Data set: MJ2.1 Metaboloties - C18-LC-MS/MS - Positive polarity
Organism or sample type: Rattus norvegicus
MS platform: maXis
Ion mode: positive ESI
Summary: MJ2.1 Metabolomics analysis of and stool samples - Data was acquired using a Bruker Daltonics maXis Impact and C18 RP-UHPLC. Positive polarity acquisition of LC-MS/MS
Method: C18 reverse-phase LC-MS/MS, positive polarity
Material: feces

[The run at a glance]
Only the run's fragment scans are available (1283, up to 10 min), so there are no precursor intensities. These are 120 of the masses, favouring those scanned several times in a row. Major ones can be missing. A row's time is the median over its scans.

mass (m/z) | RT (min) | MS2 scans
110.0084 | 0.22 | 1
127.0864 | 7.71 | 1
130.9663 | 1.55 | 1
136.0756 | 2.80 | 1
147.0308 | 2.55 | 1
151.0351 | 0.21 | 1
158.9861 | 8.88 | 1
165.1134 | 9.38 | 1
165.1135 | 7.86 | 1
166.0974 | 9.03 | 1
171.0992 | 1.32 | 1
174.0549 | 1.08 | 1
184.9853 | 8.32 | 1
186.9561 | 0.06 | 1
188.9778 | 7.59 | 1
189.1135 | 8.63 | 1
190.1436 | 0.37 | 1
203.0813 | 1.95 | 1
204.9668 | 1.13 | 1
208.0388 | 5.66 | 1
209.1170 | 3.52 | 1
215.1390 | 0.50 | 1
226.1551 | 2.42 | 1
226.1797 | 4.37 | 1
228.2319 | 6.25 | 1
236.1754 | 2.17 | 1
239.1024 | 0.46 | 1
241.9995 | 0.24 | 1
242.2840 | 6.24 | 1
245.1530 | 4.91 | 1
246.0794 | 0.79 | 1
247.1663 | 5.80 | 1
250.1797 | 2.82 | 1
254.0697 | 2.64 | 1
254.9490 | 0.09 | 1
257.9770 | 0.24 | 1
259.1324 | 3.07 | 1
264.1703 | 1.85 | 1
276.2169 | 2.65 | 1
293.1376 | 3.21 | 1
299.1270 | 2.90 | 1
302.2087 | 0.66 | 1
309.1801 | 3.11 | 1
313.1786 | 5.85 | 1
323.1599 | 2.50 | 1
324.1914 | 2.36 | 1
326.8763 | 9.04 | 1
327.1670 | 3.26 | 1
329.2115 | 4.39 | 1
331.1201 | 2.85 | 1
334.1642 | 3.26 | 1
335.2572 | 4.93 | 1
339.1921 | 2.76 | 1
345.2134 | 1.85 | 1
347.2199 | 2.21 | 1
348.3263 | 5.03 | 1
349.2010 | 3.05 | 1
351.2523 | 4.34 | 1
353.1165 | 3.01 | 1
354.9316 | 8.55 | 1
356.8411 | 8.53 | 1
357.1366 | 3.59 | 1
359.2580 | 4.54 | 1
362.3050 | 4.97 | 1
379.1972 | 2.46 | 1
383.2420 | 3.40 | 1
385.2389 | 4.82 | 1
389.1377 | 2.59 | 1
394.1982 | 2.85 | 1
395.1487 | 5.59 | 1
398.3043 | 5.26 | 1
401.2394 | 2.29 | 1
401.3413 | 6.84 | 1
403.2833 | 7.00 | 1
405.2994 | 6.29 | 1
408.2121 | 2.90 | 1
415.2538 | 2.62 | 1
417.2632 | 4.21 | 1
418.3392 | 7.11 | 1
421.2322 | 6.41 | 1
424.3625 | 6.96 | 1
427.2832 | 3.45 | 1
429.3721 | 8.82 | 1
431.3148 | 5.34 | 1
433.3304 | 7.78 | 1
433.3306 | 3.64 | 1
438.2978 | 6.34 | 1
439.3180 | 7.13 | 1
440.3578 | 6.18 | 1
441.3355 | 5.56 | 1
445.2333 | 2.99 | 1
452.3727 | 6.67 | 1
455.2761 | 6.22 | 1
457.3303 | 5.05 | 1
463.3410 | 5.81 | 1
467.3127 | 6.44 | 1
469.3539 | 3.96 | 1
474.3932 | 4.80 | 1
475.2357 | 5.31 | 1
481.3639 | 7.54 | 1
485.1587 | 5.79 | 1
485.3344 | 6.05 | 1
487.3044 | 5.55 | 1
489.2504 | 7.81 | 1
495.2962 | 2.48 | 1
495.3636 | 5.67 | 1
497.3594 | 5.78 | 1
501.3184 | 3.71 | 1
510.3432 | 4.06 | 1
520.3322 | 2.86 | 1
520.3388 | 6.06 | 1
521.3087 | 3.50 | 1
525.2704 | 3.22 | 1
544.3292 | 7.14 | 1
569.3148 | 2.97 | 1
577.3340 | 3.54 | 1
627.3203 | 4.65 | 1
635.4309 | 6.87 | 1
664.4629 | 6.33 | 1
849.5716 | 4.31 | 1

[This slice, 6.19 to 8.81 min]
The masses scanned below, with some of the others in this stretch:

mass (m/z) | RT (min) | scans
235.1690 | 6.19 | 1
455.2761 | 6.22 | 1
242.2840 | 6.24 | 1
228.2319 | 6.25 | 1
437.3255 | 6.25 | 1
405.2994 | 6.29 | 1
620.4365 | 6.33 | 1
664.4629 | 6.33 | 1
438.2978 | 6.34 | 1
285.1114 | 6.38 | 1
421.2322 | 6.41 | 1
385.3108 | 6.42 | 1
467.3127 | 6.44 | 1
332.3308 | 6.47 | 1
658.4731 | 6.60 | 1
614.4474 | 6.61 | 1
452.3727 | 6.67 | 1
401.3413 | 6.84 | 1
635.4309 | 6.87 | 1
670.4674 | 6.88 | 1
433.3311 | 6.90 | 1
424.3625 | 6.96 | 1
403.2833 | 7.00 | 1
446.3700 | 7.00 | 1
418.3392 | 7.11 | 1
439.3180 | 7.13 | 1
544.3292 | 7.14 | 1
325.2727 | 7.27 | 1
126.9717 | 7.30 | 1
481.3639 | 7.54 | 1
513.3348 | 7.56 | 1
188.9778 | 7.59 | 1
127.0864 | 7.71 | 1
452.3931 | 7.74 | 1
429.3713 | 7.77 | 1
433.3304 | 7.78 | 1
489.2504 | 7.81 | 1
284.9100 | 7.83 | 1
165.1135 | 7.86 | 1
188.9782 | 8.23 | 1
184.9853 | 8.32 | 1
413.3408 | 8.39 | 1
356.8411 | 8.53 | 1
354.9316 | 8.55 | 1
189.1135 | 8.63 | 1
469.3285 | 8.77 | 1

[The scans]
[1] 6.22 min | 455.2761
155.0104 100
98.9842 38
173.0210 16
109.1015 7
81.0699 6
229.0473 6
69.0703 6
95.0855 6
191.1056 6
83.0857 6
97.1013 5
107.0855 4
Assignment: Likely formula C21H43O8P ([M+H]+, ion C21H44O8P+).
Fragment ions: m/z 229.0473 C6H14O7P+; m/z 191.1056 C12H15O2+; m/z 173.0210 C3H10O6P+; m/z 155.0104 C3H8O5P+; m/z 109.1015 C8H13+; m/z 107.0855 C8H11+; m/z 98.9842 H4O4P+; m/z 97.1013 C7H13+; m/z 95.0855 C7H11+; m/z 83.0857 C6H11+; m/z 81.0699 C6H9+; m/z 69.0703 C5H9+

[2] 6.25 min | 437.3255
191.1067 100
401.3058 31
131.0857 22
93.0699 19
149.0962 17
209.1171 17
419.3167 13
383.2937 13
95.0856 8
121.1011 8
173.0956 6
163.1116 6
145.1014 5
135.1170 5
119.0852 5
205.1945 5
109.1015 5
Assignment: Best ion formula, uncertain: C26H45O5+. Another ion of the same compound would help confirm this.
Fragment ions: m/z 419.3167 C26H43O4+; m/z 401.3058 C26H41O3+; m/z 383.2937 C26H39O2+; m/z 209.1171 C12H17O3+; m/z 205.1945 C15H25+; m/z 191.1067 C12H15O2+; m/z 173.0956 C12H13O+; m/z 163.1116 C11H15O+; m/z 149.0962 C10H13O+; m/z 145.1014 C11H13+; m/z 135.1170 C10H15+; m/z 131.0857 C10H11+; m/z 121.1011 C9H13+; m/z 119.0852 C9H11+; m/z 109.1015 C8H13+; m/z 95.0856 C7H11+; m/z 93.0699 C7H9+

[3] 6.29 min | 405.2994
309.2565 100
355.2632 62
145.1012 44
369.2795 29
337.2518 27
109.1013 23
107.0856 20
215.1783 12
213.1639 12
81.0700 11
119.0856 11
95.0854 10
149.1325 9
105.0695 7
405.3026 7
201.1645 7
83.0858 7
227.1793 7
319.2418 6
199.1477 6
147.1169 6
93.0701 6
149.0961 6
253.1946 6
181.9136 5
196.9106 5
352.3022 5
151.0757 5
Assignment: C25H40O4, [M+H]+: methyl (3alpha)-3-hydroxy-12-oxocholan-24-oate or an isomer (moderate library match). COC(=O)CCC(C)C1CCC2C3CCC4CC(O)CCC4(C)C3CC(=O)C12C. Belongs to Lipids and lipid-like molecules > Steroids and steroid derivatives.
Fragment ions: m/z 405.3026 precursor; m/z 369.2795 C25H37O2+; m/z 355.2632 C24H35O2+; m/z 337.2518 C24H33O+; m/z 319.2418 C24H31+; m/z 309.2565 C23H33+; m/z 227.1793 C17H23+; m/z 213.1639 C16H21+; m/z 201.1645 C15H21+; m/z 199.1477 C15H19+; m/z 149.1325 C11H17+; m/z 147.1169 C11H15+; m/z 145.1012 C11H13+; m/z 119.0856 C9H11+; m/z 109.1013 C8H13+; m/z 107.0856 C8H11+; m/z 105.0695 C8H9+; m/z 95.0854 C7H11+; m/z 93.0701 C7H9+; m/z 81.0700 C6H9+

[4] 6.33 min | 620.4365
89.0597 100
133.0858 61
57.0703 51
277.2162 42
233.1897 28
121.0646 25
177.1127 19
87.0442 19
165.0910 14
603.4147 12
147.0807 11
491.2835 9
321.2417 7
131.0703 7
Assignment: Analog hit: Nonoxynol-9 | CCCCCCCCCc1ccc(OCCOCCOCCOCCOCCOCCOCCOCCOCCO)cc1 | [M+NH4]+ | delta -14.0157 | -CH2. Likely C32H58O10, observed as [M+NH4]+. Reads as one CH2 fewer (demethylated form or lower homolog).
Fragment ions: m/z 491.2835 C24H43O10+; m/z 321.2417 C20H33O3+; m/z 277.2162 C18H29O2+; m/z 233.1897 C16H25O+; m/z 177.1127 C8H17O4+; m/z 165.0910 C10H13O2+; m/z 147.0807 C10H11O+; m/z 133.0858 C6H13O3+; m/z 131.0703 C6H11O3+; m/z 121.0646 C8H9O+; m/z 89.0597 C4H9O2+; m/z 87.0442 C4H7O2+; m/z 57.0703 C4H9+

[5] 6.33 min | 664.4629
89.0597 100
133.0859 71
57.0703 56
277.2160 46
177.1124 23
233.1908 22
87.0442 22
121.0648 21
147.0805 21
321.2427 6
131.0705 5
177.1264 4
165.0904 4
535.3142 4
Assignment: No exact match. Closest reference: Nonoxynol-9, CCCCCCCCCc1ccc(OCCOCCOCCOCCOCCOCCOCCOCCOCCO)cc1 ([M+NH4]+ 634.4525), shifted by +30.0106 (+CH2O). Ion C34H66NO11+, neutral C34H62O11. The scaffold is a hypothesis.
Fragment ions: m/z 321.2427 C20H33O3+; m/z 277.2160 C18H29O2+; m/z 177.1124 C8H17O4+; m/z 165.0904 C10H13O2+; m/z 147.0805 C10H11O+; m/z 133.0859 C6H13O3+; m/z 131.0705 C6H11O3+; m/z 121.0648 C8H9O+; m/z 89.0597 C4H9O2+; m/z 87.0442 C4H7O2+; m/z 57.0703 C4H9+

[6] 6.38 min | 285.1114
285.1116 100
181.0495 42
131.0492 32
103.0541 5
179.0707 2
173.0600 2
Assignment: Likely formula C17H16O4 ([M+H]+, ion C17H17O4+). Likely class: Flavonoids.
Fragment ions: m/z 285.1116 precursor; m/z 181.0495 C9H9O4+; m/z 179.0707 C10H11O3+; m/z 173.0600 C11H9O2+; m/z 131.0492 C9H7O+; m/z 103.0541 C8H7+

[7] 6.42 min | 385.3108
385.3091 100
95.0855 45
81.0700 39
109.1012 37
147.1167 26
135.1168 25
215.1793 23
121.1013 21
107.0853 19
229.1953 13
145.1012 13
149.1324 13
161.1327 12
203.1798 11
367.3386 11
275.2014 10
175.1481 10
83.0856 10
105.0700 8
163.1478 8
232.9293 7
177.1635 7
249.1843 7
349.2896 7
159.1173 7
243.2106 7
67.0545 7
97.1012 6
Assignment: Likely CCOC(=O)CCC(C)C1CCC2C3CCC4CC(O)CCC4(C)C3CC(O)C12C or a close isomer (C26H44O4, [M+H-2H2O]+). Likely class: Steroids and steroid derivatives.
Fragment ions: m/z 385.3091 precursor; m/z 349.2896 C26H37+; m/z 275.2014 C18H27O2+; m/z 249.1843 C16H25O2+; m/z 243.2106 C18H27+; m/z 229.1953 C17H25+; m/z 215.1793 C16H23+; m/z 203.1798 C15H23+; m/z 177.1635 C13H21+; m/z 175.1481 C13H19+; m/z 163.1478 C12H19+; m/z 161.1327 C12H17+; m/z 159.1173 C12H15+; m/z 149.1324 C11H17+; m/z 147.1167 C11H15+; m/z 145.1012 C11H13+; m/z 135.1168 C10H15+; m/z 121.1013 C9H13+; m/z 109.1012 C8H13+; m/z 107.0853 C8H11+; m/z 105.0700 C8H9+; m/z 97.1012 C7H13+; m/z 95.0855 C7H11+; m/z 83.0856 C6H11+; m/z 81.0700 C6H9+; m/z 67.0545 C5H7+
Structure candidates for C26H44O4 [M+H-2H2O]+, most likely first: CCOC(=O)CCC(C)C1CCC2C3CCC4CC(O)CCC4(C)C3CC(O)C12C: 35%; CCC1(O)CC2CC(O)CCC2(C)C2CCC3(C)C(C(C)CCC(=O)O)CCC3C21: 12%; CCOC1CCC2(C)C(C1)CC(O)C1C2CCC2(C)C(C(C)CCC(=O)O)CCC12: 5%; CCOC(=O)CCC(C)C1CCC2C3CC(O)C4CC(O)CCC4(C)C3CCC12C: 4%; CC(CCCCC(=O)O)C1CCC2C1C(C)CC1C2C(O)CC2CC(O)CCC21C: 4%; none of these: 40%

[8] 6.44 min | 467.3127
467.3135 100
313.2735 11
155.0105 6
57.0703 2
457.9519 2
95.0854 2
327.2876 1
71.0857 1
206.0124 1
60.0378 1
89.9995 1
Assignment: Composition C28H44NaO4+; not identified further. Another ion of the same compound would help confirm this.
Fragment ions: m/z 467.3135 precursor; m/z 313.2735 C19H37O3+; m/z 95.0854 C7H11+; m/z 71.0857 C5H11+; m/z 57.0703 C4H9+

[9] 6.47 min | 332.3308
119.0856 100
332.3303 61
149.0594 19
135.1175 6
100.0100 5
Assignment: Composition C23H42N+; not identified further.
Fragment ions: m/z 332.3303 precursor; m/z 135.1175 C10H15+; m/z 119.0856 C9H11+
Structure candidates for C23H42N [M]+, most likely first: dodecyl-[(4-ethylphenyl)methyl]-dimethylazanium, CCCCCCCCCCCC[N+](C)(C)Cc1ccc(CC)cc1: 12%; none of these: 88%

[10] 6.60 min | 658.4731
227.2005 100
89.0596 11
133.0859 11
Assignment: Likely CCCCCCCCCCCC(=O)OCCOCCOCCOCCOCCOCCOCCOCCOCCOCCO or a close isomer (C32H64O12, [M+NH4]+). Likely class: Fatty Acyls.
Fragment ions: m/z 227.2005 C14H27O2+; m/z 133.0859 C6H13O3+; m/z 89.0596 C4H9O2+

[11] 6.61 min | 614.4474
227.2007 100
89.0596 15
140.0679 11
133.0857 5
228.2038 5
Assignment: Likely CCCCCCCCCCCC(=O)OCCOCCOCCOCCOCCOCCOCCOCCOCCO or a close isomer (C30H60O11, [M+NH4]+). Likely class: Fatty Acyls.
Fragment ions: m/z 227.2007 C14H27O2+; m/z 133.0857 C6H13O3+; m/z 89.0596 C4H9O2+

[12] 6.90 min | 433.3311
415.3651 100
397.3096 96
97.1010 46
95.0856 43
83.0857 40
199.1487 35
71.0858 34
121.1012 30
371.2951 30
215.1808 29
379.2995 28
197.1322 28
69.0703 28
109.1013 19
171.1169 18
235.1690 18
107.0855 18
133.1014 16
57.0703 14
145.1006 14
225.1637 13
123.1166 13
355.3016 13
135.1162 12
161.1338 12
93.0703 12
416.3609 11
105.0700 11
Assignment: Composition C27H45O4+; not identified further. A better scan would help confirm this.
Fragment ions: m/z 397.3096 C27H41O2+; m/z 379.2995 C27H39O+; m/z 371.2951 C25H39O2+; m/z 235.1690 C15H23O2+; m/z 225.1637 C17H21+; m/z 199.1487 C15H19+; m/z 197.1322 C15H17+; m/z 171.1169 C13H15+; m/z 145.1006 C11H13+; m/z 135.1162 C10H15+; m/z 133.1014 C10H13+; m/z 123.1166 C9H15+; m/z 121.1012 C9H13+; m/z 109.1013 C8H13+; m/z 107.0855 C8H11+; m/z 105.0700 C8H9+; m/z 97.1010 C7H13+; m/z 95.0856 C7H11+; m/z 93.0703 C7H9+; m/z 83.0857 C6H11+; m/z 71.0858 C5H11+; m/z 69.0703 C5H9+; m/z 57.0703 C4H9+

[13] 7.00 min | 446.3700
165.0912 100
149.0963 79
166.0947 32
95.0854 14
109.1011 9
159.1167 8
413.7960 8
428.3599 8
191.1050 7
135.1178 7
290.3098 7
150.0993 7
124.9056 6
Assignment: Best ion formula, uncertain: C29H49O3+. What was isolated is the M+1 isotope of that ion.

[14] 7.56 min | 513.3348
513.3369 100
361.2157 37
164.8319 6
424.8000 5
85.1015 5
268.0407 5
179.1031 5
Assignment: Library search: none. Tentative formulas, best first: C27H49N2O5S+ 0.17. Small ions: 85.1015 C6H13+.

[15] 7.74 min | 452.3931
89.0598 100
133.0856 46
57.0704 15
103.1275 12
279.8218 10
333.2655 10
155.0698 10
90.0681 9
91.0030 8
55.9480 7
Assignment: Likely formula C24H50O6 ([M+NH4]+, ion C24H54NO6+). A better scan would help confirm this.
Fragment ions: m/z 155.0698 C8H11O3+; m/z 91.0030 C2H3O4+; m/z 57.0704 C4H9+
Structure candidates for C24H50O6 [M+NH4]+, most likely first: CCCCCCCCCCCCCCOCCOCCOCCOCCOCCO: 46%; none of these: 54%

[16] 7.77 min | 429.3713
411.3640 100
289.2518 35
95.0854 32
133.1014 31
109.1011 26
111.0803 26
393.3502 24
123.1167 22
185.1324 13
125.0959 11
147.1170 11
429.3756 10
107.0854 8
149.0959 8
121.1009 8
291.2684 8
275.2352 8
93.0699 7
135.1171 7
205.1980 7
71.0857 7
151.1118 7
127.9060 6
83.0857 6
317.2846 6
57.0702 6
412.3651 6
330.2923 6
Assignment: Likely formula C29H48O2 ([M+H]+, ion C29H49O2+). Likely class: Steroids and steroid derivatives.
Fragment ions: m/z 429.3756 precursor; m/z 393.3502 C29H45+; m/z 317.2846 C22H37O+; m/z 291.2684 C20H35O+; m/z 289.2518 C20H33O+; m/z 185.1324 C14H17+; m/z 151.1118 C10H15O+; m/z 149.0959 C10H13O+; m/z 147.1170 C11H15+; m/z 135.1171 C10H15+; m/z 133.1014 C10H13+; m/z 125.0959 C8H13O+; m/z 123.1167 C9H15+; m/z 121.1009 C9H13+; m/z 111.0803 C7H11O+; m/z 109.1011 C8H13+; m/z 107.0854 C8H11+; m/z 95.0854 C7H11+; m/z 93.0699 C7H9+; m/z 83.0857 C6H11+; m/z 71.0857 C5H11+; m/z 57.0702 C4H9+

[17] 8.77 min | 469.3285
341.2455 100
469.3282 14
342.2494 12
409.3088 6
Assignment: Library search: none. Tentative formulas, best first: C23H50O7P+ 0.32.

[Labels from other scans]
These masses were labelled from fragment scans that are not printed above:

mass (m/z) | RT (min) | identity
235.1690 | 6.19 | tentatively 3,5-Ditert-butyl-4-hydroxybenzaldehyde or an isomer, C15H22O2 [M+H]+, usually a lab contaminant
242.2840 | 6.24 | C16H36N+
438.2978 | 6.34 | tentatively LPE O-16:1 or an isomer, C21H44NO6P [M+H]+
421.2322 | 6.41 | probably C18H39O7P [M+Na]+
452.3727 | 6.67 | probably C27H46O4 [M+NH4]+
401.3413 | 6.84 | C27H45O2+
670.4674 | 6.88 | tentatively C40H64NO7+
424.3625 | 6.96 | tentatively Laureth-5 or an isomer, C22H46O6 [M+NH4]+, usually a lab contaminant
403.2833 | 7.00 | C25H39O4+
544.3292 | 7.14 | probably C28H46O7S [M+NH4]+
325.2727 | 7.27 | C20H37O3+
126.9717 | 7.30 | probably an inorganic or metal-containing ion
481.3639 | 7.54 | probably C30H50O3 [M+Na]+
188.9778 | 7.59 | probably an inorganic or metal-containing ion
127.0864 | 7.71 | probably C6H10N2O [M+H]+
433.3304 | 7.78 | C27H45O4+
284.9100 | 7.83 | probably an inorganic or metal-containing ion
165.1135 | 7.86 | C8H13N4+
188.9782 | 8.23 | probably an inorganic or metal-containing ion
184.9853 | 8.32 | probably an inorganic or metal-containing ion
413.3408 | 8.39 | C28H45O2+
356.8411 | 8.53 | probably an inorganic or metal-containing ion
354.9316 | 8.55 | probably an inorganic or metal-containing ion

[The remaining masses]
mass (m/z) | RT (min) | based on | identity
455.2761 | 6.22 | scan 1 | probably C21H43O8P [M+H]+
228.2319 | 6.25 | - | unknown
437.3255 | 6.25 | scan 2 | tentatively C26H45O5+
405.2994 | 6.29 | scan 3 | tentatively methyl (3alpha)-3-hydroxy-12-oxocholan-24-oate or an isomer, C25H40O4 [M+H]+
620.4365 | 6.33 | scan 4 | probably C32H58O10 [M+NH4]+
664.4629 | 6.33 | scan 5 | probably C34H62O11 [M+NH4]+
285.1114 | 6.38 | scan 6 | probably C17H16O4 [M+H]+
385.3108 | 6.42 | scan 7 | likely CCOC(=O)CCC(C)C1CCC2C3CCC4CC(O)CCC4(C)C3CC(O)C12C or an isomer, C26H44O4 [M+H-2H2O]+
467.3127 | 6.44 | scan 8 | probably C28H44NaO4+
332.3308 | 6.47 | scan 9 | C23H42N+
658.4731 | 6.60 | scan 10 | likely CCCCCCCCCCCC(=O)OCCOCCOCCOCCOCCOCCOCCOCCOCCOCCO or an isomer, C32H64O12 [M+NH4]+, usually a lab contaminant
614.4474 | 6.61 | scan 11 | likely CCCCCCCCCCCC(=O)OCCOCCOCCOCCOCCOCCOCCOCCOCCO or an isomer, C30H60O11 [M+NH4]+, usually a lab contaminant
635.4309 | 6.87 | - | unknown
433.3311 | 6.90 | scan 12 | probably C27H45O4+
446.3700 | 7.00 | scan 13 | perhaps an isotope peak of C29H49O3+
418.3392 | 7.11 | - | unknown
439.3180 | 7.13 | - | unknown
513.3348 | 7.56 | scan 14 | unknown
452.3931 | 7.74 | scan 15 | probably C24H50O6 [M+NH4]+
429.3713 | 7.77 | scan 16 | probably C29H48O2 [M+H]+
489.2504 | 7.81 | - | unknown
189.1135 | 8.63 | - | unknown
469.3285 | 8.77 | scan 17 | unknown